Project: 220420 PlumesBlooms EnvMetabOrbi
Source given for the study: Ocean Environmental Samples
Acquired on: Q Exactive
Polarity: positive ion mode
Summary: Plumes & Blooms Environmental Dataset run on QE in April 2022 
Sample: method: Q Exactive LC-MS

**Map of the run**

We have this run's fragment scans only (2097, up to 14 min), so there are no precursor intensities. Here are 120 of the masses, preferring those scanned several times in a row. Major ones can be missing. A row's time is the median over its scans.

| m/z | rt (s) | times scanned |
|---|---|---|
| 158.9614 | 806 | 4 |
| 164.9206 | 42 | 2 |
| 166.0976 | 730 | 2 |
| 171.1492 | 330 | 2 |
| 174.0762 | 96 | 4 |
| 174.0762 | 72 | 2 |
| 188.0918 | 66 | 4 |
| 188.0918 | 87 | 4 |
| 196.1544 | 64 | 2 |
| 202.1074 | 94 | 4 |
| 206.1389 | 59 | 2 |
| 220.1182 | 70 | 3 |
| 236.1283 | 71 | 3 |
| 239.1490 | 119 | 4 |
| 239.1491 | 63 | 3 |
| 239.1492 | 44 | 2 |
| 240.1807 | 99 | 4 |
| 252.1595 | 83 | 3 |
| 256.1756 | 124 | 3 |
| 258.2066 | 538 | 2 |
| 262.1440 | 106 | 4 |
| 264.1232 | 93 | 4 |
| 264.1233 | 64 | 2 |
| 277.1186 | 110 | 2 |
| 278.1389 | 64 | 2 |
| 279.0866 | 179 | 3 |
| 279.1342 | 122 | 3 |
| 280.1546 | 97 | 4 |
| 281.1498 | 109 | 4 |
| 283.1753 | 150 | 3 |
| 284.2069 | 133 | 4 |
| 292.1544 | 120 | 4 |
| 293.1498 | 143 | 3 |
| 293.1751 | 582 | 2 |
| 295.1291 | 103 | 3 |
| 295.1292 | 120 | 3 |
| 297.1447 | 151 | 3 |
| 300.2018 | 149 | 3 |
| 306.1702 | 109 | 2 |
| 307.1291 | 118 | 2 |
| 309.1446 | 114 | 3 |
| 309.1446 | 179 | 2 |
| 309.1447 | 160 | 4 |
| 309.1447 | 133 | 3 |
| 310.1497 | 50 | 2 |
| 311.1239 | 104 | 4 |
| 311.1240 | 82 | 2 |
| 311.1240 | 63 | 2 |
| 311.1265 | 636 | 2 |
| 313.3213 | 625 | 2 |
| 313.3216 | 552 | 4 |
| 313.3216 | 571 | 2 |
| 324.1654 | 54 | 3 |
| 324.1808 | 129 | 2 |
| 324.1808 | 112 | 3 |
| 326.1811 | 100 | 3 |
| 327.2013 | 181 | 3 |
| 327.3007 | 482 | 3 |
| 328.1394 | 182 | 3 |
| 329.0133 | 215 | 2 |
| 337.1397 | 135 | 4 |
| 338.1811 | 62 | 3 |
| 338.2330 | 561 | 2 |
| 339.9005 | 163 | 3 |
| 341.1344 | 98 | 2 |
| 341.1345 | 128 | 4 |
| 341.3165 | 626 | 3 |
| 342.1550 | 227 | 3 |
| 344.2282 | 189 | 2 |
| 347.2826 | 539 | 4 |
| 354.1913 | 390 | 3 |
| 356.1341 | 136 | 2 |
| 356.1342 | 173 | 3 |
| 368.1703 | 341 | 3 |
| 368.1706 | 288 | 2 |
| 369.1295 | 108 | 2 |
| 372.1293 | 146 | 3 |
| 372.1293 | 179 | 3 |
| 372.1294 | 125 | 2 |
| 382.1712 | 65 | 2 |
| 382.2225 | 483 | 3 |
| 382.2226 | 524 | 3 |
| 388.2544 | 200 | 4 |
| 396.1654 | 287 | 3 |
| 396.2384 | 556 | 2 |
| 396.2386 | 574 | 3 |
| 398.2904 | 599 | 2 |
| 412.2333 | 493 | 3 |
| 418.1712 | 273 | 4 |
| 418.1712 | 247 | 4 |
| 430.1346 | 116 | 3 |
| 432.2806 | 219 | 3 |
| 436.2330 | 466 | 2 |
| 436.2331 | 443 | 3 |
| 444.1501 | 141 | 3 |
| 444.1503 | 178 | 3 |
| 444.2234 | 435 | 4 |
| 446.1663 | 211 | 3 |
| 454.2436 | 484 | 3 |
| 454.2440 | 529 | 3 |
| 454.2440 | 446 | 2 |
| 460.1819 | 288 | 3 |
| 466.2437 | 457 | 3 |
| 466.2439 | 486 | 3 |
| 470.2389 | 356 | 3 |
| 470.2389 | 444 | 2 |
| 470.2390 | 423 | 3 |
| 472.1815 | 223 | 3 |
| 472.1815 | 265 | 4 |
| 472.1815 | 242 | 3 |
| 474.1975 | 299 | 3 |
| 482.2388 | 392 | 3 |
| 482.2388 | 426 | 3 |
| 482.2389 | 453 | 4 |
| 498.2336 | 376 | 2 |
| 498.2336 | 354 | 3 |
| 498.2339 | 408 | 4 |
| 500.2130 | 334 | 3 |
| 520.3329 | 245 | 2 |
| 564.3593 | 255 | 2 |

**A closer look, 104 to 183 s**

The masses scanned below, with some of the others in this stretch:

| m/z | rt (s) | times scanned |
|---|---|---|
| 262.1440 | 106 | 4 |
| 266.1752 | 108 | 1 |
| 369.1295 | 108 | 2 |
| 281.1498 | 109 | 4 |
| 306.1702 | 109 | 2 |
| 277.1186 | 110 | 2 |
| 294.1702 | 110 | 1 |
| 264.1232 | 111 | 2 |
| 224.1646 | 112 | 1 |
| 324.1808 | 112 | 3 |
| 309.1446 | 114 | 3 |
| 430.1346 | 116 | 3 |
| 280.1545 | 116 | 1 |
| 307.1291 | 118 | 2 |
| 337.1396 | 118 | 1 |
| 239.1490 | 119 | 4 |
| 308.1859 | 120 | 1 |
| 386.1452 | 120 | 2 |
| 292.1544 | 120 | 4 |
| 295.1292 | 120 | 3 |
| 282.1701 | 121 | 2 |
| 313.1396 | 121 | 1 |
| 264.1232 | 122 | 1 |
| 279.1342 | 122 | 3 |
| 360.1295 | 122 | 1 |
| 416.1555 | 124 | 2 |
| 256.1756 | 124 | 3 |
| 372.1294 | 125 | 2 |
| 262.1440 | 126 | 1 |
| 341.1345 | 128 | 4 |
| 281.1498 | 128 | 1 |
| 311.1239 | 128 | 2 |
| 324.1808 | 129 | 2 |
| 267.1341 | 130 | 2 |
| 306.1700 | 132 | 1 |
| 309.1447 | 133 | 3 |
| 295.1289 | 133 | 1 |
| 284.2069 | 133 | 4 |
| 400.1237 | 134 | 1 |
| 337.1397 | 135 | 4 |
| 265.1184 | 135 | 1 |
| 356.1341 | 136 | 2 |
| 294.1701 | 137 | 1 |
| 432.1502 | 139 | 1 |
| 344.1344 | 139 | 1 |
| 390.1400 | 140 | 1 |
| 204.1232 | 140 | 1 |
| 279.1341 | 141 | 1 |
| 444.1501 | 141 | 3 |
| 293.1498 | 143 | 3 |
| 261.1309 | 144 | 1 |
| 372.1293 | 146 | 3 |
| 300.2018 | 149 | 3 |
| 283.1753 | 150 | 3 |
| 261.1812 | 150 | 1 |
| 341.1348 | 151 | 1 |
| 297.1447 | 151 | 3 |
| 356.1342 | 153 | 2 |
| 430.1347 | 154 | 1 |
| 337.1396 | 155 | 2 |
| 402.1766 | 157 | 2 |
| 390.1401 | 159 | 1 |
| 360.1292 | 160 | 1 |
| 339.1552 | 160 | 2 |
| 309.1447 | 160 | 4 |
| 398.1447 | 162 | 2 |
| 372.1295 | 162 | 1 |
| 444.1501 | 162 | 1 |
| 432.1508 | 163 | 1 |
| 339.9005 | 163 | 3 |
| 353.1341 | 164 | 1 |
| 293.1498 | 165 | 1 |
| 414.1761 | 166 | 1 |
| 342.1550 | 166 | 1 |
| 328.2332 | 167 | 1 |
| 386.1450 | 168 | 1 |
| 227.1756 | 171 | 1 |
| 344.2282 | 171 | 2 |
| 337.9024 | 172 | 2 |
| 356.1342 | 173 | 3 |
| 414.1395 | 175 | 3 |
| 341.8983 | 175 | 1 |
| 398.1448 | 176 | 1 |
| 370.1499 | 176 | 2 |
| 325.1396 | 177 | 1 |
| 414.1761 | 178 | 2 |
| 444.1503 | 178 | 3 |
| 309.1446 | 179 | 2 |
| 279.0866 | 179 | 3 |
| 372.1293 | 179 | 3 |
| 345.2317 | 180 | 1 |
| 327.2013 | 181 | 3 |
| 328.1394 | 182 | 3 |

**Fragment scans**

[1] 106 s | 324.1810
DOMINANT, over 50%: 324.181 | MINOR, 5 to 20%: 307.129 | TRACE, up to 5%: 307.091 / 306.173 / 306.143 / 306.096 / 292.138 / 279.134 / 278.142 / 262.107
Tentative composition C17H26NO5+. This ion alone may not settle the call.

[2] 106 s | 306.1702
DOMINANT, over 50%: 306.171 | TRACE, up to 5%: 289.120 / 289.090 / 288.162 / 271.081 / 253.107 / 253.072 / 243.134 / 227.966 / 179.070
Tentative composition C17H24NO4+.

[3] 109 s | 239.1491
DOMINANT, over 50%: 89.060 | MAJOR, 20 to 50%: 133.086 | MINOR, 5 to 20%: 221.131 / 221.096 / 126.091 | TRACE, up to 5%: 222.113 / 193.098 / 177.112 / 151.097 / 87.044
Formula candidates: C10H23O6+ 0.68. If right, neutral C10H22O6, [M+H]+. If C10H23O6+: assigned product ions: 133.086 C6H13O3+, 89.060 C4H9O2+. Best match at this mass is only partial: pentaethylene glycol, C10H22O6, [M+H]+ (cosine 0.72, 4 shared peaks).

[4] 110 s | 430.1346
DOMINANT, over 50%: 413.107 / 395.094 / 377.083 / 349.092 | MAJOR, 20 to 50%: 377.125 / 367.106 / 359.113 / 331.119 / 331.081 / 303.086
C18H24NO11+; most likely C18H20O11 as [M+NH4]+. No structure assigned.

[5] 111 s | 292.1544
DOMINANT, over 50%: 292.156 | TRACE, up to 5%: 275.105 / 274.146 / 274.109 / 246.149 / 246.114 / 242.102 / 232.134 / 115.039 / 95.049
C16H22NO4+; most likely C16H21NO4 as [M+H]+. No structure assigned.
Possible structures for C16H21NO4 [M+H]+ (probability): 10% 4-cyano-4-(3,4-dimethoxyphenyl)-5-methylhexanoic acid, COc1ccc(C(C#N)(CCC(=O)O)C(C)C)cc1OC; 90% not listed
Peaks: 95.049 = C6H7O+ (loss of C10H15NO3); 115.039 = C5H7O3+ (loss of C11H15NO); 232.134 = C14H18NO2+ (loss of C2H4O2); 246.149 = C15H20NO2+ (loss of CH2O2); 292.156 = precursor

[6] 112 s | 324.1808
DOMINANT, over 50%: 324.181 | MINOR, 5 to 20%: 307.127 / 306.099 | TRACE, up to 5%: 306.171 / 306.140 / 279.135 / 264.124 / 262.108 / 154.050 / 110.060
Tentative composition C17H26NO5+. This ion alone may not settle the call.

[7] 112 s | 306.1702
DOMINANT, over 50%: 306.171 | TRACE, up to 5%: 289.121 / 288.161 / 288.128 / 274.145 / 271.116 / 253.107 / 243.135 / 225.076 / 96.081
Ion formula C17H24NO4+; adduct and structure open.

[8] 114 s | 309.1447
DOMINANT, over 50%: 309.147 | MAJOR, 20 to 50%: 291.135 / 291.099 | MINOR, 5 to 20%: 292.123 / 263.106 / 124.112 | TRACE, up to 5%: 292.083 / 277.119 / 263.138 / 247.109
Neutral losses: H2O to 291.135, CH4O to 277.119. Small ions: 124.112 C8H14N+.

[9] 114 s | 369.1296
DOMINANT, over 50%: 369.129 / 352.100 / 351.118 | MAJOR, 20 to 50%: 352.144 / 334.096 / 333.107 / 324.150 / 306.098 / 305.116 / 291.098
Ion formula C16H21N2O8+; adduct and structure open. A better scan would help confirm this.

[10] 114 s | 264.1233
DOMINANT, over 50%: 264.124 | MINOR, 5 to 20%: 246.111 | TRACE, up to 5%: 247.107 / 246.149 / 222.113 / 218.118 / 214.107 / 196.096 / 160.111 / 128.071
Ion formula C14H18NO4+; adduct and structure open.
Peaks: 128.071 = C6H10NO2+ (loss of C8H8O2); 214.107 = C10H16NO4+ (loss of C4H2); 218.118 = C13H16NO2+ (loss of CH2O2); 222.113 = C12H16NO3+ (loss of C2H2O); 264.124 = precursor

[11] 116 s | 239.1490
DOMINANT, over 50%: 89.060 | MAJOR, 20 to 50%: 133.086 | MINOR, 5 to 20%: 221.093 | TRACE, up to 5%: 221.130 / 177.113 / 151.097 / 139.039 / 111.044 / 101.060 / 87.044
[M+H]+ of C10H22O6, probably pentaethylene glycol, OCCOCCOCCOCCOCCO.
Possible structures for C10H22O6 [M+H]+ (probability): 82% pentaethylene glycol, OCCOCCOCCOCCOCCO; 18% not listed
Peaks: 87.044 = C4H7O2+; 89.060 = C4H9O2+ (*CCOCCO); 133.086 = C6H13O3+ (*CCOCCOCCO)

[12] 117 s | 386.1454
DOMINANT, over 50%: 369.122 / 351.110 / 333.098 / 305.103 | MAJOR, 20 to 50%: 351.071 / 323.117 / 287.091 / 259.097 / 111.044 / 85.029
C17H24NO9+; most likely C17H20O9 as [M+NH4]+. No structure assigned.
Peaks: 85.029 = C4H5O2+; 111.044 = C6H7O2+; 259.097 = C15H15O4+; 287.091 = C16H15O5+; 333.098 = C17H17O7+ (loss of 2 H2O + NH3)

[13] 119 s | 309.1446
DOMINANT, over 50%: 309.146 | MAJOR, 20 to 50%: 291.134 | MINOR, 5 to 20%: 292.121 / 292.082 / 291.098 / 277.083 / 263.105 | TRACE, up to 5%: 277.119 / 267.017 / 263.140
Ion formula C15H21N2O5+; adduct and structure open. A better scan would help confirm this.

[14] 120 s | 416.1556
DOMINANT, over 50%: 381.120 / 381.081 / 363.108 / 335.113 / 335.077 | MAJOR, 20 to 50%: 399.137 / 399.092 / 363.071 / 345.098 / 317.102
C18H26NO10+; most likely C18H22O10 as [M+NH4]+. No structure assigned.
Peaks: 317.102 = C17H17O6+; 335.077 = C16H15O8+; 335.113 = C17H19O7+; 345.098 = C18H17O7+; 363.108 = C18H19O8+ (loss of 2 H2O + NH3)

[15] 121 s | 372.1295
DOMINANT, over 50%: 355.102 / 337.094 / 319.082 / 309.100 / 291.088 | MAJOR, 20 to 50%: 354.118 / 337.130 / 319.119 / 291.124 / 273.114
Ion formula C16H22NO9+; adduct and structure open.
Peaks: 291.088 = C15H15O6+; 319.082 = C16H15O7+ (loss of 2 H2O + NH3); 354.118 = C16H20NO8+ (loss of H2O); 355.102 = C16H19O9+ (loss of NH3)

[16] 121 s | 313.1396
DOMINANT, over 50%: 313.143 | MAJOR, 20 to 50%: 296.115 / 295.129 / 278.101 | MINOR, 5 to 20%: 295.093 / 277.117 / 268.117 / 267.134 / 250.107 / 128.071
Neutral losses: H2O to 295.129, CH2O2 to 267.134. Small ions: 128.071 C6H10NO2+.

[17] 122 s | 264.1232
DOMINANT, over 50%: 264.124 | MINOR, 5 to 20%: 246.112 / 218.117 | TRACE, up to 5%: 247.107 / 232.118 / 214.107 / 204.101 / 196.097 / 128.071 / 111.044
Ion formula C14H18NO4+; adduct and structure open.
Peaks: 111.044 = C6H7O2+ (loss of C8H11NO2); 128.071 = C6H10NO2+ (loss of C8H8O2); 196.097 = C10H14NO3+ (loss of C4H4O); 204.101 = C12H14NO2+ (loss of C2H4O2); 214.107 = C10H16NO4+ (loss of C4H2); 218.117 = C13H16NO2+ (loss of CH2O2); 264.124 = precursor

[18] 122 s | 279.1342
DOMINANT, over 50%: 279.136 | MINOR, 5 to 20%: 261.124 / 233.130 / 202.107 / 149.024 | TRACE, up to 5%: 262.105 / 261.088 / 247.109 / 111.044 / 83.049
Neutral losses: H2O to 261.124, CH4O to 247.109, CH2O2 to 233.130. Small ions: 111.044 C6H7O2+, 83.049 C5H7O+.

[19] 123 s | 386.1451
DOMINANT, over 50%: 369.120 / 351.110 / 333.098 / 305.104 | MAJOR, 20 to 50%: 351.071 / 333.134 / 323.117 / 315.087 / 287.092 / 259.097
C17H24NO9+; most likely C17H20O9 as [M+NH4]+. No structure assigned.
Peaks: 259.097 = C15H15O4+; 287.092 = C16H15O5+; 315.087 = C17H15O6+; 333.098 = C17H17O7+ (loss of 2 H2O + NH3)

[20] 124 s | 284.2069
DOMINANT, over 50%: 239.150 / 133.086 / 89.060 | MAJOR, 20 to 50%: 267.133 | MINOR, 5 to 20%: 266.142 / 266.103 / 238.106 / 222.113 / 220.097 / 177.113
C12H30NO6+; most likely C12H26O6 as [M+NH4]+. No structure assigned. Class: Organooxygen compounds.
Possible structures for C12H26O6 [M+NH4]+ (probability): 41% 3,6,9,12,15-Pentaoxaheptadecan-1-ol, CCOCCOCCOCCOCCOCCO; 59% not listed
Peaks: 89.060 = C4H9O2+; 133.086 = C6H13O3+; 239.150 = C10H23O6+ (loss of C2H7N)

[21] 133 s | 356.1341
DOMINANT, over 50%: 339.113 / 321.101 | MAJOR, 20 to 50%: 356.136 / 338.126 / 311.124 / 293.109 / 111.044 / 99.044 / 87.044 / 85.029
Ion formula C16H22NO8+; adduct and structure open.
Peaks: 85.029 = C4H5O2+; 87.044 = C4H7O2+; 99.044 = C5H7O2+; 111.044 = C6H7O2+; 356.136 = precursor

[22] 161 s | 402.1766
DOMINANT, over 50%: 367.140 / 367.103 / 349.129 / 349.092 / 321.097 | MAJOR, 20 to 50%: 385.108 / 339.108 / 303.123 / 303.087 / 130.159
Ion formula C18H28NO9+; adduct and structure open.
Peaks: 303.087 = C16H15O6+; 303.123 = C17H19O5+; 321.097 = C16H17O7+; 339.108 = C16H19O8+; 349.129 = C18H21O7+ (loss of 2 H2O + NH3)

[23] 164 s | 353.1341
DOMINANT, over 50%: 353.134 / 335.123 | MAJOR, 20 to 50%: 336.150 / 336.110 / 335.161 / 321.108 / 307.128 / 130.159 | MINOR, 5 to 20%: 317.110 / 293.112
Tentative composition C16H21N2O7+.
Peaks: 307.128 = C15H19N2O5+ (loss of CH2O2); 321.108 = C15H17N2O6+ (loss of CH4O); 335.123 = C16H19N2O6+ (loss of H2O); 353.134 = precursor

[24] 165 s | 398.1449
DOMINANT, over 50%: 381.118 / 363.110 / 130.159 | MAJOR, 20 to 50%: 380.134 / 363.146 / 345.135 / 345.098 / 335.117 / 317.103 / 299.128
Ion formula C18H24NO9+; adduct and structure open.

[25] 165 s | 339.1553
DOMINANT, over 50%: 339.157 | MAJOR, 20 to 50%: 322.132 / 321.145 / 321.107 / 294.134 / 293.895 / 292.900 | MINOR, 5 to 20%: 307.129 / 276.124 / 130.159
Ion formula C16H23N2O6+; adduct and structure open. A better scan would help confirm this.

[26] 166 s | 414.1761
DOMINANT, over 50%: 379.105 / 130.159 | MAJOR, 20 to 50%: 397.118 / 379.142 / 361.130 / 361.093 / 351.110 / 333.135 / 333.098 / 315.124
Ion formula C19H28NO9+; adduct and structure open.

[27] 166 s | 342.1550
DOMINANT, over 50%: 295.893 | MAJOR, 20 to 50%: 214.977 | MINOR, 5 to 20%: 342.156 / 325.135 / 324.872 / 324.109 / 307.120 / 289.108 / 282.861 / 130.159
Tentative composition C16H24NO7+. Some main peaks are unassigned, so the spectrum may be mixed.

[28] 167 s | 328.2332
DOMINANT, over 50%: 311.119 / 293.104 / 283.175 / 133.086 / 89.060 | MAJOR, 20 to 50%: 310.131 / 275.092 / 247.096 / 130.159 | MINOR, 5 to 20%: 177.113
Ion formula C14H34NO7+; adduct and structure open.

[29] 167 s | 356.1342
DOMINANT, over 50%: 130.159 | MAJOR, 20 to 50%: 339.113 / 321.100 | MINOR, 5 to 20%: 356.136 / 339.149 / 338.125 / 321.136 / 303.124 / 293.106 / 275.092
Ion formula C16H22NO8+; adduct and structure open. This ion alone may not settle the call.

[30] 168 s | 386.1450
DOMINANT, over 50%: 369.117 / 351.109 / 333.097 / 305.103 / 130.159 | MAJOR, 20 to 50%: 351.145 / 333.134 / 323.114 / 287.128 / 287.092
C17H24NO9+; most likely C17H20O9 as [M+NH4]+. No structure assigned.
Peaks: 287.092 = C16H15O5+; 305.103 = C16H17O6+; 333.097 = C17H17O7+ (loss of 2 H2O + NH3); 351.109 = C17H19O8+ (loss of H2O + NH3)

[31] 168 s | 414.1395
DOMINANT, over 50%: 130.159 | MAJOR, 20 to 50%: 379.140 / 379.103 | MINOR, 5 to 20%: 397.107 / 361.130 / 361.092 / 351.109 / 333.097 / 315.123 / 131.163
C18H24NO10+; most likely C18H20O10 as [M+NH4]+. No structure assigned.

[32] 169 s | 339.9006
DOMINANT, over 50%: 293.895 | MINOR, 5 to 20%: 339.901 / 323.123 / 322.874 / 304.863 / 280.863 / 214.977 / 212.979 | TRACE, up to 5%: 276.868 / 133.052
Likely inorganic or metal-containing ion.

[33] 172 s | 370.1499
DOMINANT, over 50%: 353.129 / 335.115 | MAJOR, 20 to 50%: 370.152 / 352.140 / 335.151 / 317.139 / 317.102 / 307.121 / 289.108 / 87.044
Ion formula C17H24NO8+; adduct and structure open.
Peaks: 87.044 = C4H7O2+; 289.108 = C16H17O5+; 317.102 = C17H17O6+ (loss of 2 H2O + NH3); 352.140 = C17H22NO7+ (loss of H2O); 370.152 = precursor

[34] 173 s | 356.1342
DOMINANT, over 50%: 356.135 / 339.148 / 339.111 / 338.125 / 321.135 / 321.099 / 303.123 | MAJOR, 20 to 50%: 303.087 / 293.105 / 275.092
Ion formula C16H22NO8+; adduct and structure open. This ion alone may not settle the call.
Peaks: 275.092 = C15H15O5+; 303.087 = C16H15O6+ (loss of 2 H2O + NH3); 338.125 = C16H20NO7+ (loss of H2O); 356.135 = precursor

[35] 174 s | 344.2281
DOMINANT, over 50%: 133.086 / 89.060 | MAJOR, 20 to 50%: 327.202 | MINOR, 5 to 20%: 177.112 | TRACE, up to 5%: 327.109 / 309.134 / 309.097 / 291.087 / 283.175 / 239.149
[M+NH4]+ of C14H30O8, probably heptaethylene glycol, OCCOCCOCCOCCOCCOCCOCCO. Class: Organooxygen compounds.
Possible structures for C14H30O8 [M+NH4]+ (probability): 75% heptaethylene glycol, OCCOCCOCCOCCOCCOCCOCCO; 25% not listed
Peaks: 89.060 = C4H9O2+ (*CCOCCO); 133.086 = C6H13O3+ (*CCOCCOCCO); 177.112 = C8H17O4+ (*CCOCCOCCOCCO); 327.202 = C14H31O8+ (loss of NH3)

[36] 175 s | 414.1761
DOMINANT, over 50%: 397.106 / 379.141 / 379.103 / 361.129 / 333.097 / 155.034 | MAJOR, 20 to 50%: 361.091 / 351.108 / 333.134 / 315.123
C19H28NO9+; most likely C19H24O9 as [M+NH4]+. No structure assigned.
Peaks: 155.034 = C7H7O4+; 315.123 = C18H19O5+; 333.097 = C17H17O7+; 333.134 = C18H21O6+; 351.108 = C17H19O8+; 361.129 = C19H21O7+ (loss of 2 H2O + NH3)

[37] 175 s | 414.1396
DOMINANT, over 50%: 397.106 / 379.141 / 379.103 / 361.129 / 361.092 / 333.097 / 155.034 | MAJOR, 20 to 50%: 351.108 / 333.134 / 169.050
C18H24NO10+; most likely C18H20O10 as [M+NH4]+. No structure assigned.
Peaks: 155.034 = C7H7O4+; 169.050 = C8H9O4+; 333.097 = C17H17O7+; 351.108 = C17H19O8+ (loss of CH5NO2); 361.092 = C18H17O8+ (loss of 2 H2O + NH3); 379.103 = C18H19O9+ (loss of H2O + NH3)

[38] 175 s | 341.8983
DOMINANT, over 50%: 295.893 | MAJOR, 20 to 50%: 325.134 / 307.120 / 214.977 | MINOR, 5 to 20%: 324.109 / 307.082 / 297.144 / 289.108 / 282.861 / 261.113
Neutral losses: CH2O2 to 295.893.

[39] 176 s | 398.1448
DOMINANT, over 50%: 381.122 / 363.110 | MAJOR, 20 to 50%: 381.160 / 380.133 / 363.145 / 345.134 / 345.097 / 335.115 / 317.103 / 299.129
Ion formula C18H24NO9+; adduct and structure open.

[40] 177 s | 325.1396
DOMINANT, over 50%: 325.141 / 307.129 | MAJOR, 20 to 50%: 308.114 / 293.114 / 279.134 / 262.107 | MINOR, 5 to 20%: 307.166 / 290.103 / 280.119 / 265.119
C15H21N2O6+; most likely C15H20N2O6 as [M+H]+. No structure assigned. Class: Carboxylic acids and derivatives. A better scan would help confirm this.
Peaks: 262.107 = C14H16NO4+ (loss of CH5NO2); 265.119 = C13H17N2O4+ (loss of C2H4O2); 279.134 = C14H19N2O4+ (loss of CH2O2); 280.119 = C14H18NO5+ (loss of CH3NO); 290.103 = C15H16NO5+ (loss of H2O + NH3); 293.114 = C14H17N2O5+ (loss of CH4O); 307.129 = C15H19N2O5+ (loss of H2O); 325.141 = precursor

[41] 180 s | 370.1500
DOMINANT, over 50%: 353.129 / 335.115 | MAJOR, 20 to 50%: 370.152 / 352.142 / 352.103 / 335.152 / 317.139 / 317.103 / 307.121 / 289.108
Ion formula C17H24NO8+; adduct and structure open. This ion alone may not settle the call.

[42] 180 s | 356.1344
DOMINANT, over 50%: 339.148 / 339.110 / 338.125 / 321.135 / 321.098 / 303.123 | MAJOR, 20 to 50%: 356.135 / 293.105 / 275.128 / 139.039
Ion formula C16H22NO8+; adduct and structure open.
Peaks: 139.039 = C7H7O3+; 321.098 = C16H17O7+ (loss of H2O + NH3); 338.125 = C16H20NO7+ (loss of H2O); 356.135 = precursor

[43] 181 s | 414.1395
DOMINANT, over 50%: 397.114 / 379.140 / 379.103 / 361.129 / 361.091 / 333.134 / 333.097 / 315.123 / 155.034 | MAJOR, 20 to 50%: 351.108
C18H24NO10+; most likely C18H20O10 as [M+NH4]+. No structure assigned.
Peaks: 155.034 = C7H7O4+; 333.097 = C17H17O7+; 351.108 = C17H19O8+ (loss of CH5NO2); 361.091 = C18H17O8+ (loss of 2 H2O + NH3); 379.103 = C18H19O9+ (loss of H2O + NH3); 397.114 = C18H21O10+ (loss of NH3)

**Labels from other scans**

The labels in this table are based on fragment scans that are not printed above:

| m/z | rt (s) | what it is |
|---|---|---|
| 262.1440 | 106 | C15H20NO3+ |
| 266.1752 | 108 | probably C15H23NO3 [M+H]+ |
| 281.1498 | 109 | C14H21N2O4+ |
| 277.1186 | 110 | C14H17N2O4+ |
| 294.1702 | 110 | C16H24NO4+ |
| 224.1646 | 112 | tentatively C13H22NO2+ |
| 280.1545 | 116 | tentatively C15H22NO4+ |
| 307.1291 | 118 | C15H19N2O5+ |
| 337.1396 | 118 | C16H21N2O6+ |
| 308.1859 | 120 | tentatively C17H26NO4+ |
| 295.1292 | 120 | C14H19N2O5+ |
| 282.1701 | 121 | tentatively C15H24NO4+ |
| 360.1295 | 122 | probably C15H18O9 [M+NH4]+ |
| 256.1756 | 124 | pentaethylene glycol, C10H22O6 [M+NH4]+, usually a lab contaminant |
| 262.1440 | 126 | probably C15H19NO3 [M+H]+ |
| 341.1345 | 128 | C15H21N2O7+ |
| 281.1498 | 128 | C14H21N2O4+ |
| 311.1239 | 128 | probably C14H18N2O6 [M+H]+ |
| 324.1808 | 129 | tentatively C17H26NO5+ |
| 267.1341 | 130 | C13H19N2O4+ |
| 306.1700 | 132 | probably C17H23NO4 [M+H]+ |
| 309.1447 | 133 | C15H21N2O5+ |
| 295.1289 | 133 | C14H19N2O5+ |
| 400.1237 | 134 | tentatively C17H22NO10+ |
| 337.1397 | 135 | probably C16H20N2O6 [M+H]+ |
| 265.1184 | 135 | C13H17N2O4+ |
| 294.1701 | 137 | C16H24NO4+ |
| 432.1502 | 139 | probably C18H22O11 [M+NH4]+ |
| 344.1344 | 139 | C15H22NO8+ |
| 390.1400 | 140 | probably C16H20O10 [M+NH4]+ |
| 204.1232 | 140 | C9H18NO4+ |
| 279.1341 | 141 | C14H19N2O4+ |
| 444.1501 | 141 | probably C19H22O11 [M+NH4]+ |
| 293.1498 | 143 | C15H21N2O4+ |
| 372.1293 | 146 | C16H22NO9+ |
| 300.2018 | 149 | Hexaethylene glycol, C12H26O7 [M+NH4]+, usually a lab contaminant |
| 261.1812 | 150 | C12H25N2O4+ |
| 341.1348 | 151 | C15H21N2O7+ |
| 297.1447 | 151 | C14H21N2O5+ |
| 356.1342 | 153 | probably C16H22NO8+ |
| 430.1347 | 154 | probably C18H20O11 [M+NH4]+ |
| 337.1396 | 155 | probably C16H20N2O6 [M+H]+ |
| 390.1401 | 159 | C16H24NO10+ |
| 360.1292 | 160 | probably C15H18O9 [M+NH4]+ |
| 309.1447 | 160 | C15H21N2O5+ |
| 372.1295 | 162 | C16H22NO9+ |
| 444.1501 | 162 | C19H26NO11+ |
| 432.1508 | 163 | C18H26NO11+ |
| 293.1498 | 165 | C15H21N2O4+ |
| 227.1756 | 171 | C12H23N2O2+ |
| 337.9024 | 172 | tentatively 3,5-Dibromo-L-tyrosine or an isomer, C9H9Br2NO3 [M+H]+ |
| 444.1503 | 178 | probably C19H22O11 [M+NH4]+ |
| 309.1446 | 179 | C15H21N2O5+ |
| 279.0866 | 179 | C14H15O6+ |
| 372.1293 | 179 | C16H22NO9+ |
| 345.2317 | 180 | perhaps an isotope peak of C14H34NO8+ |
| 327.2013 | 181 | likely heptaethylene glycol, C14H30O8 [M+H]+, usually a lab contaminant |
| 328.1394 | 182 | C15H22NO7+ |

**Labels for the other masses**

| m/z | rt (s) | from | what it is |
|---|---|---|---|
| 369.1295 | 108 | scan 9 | probably C16H21N2O8+ |
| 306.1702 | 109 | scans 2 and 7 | tentatively C17H24NO4+ |
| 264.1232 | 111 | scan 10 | C14H18NO4+ |
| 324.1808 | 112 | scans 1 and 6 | tentatively C17H26NO5+ |
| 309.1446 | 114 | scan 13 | probably C15H21N2O5+ |
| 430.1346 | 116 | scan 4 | probably C18H20O11 [M+NH4]+ |
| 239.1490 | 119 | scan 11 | likely pentaethylene glycol, C10H22O6 [M+H]+, usually a lab contaminant |
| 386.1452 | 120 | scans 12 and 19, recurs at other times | probably C17H20O9 [M+NH4]+ (perhaps background, or a peak's tail) |
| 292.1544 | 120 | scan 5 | probably C16H21NO4 [M+H]+ |
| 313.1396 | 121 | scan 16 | unknown |
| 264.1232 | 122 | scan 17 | C14H18NO4+ |
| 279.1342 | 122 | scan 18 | unknown |
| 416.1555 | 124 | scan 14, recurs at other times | probably C18H22O10 [M+NH4]+ (perhaps background, or a peak's tail) |
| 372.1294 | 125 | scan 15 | C16H22NO9+ |
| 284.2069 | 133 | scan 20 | probably C12H26O6 [M+NH4]+ |
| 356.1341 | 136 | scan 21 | C16H22NO8+ |
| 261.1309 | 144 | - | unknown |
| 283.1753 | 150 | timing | probably [M+H]+ of the molecule that gives 300.2018 (Hexaethylene glycol), usually a lab contaminant |
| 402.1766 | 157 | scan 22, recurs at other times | C18H28NO9+ (perhaps background, or a peak's tail) |
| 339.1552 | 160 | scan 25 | probably C16H23N2O6+ |
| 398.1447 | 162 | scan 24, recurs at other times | probably C18H24NO9+ (perhaps background, or a peak's tail) |
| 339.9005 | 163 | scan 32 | probably an inorganic or metal-containing ion |
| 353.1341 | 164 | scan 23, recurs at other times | tentatively C16H21N2O7+ (perhaps background, or a peak's tail) |
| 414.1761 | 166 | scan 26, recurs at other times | probably C19H28NO9+ (perhaps background, or a peak's tail) |
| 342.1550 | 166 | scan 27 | tentatively C16H24NO7+ (the spectrum may be mixed) |
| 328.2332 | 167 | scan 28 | probably C14H34NO7+ |
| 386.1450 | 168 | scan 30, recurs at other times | probably C17H20O9 [M+NH4]+ (perhaps background, or a peak's tail) |
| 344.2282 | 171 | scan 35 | likely heptaethylene glycol, C14H30O8 [M+NH4]+, usually a lab contaminant |
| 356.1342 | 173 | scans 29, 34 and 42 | probably C16H22NO8+ |
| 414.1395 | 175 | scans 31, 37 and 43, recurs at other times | probably C18H20O10 [M+NH4]+ (perhaps background, or a peak's tail) |
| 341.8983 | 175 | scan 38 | unknown |
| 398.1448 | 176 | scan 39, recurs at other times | probably C18H24NO9+ (perhaps background, or a peak's tail) |
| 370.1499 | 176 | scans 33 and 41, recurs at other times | C17H24NO8+ (perhaps background, or a peak's tail) |
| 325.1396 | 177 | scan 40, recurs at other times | probably C15H20N2O6 [M+H]+ (perhaps background, or a peak's tail) |
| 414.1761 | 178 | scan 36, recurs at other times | probably C19H24O9 [M+NH4]+ (perhaps background, or a peak's tail) |

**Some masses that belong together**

- At 149 s, 2 masses probably come from one molecule, Hexaethylene glycol (C12H26O7), usually a lab contaminant: 300.2018 [M+NH4]+ and 283.1753 [M+H]+.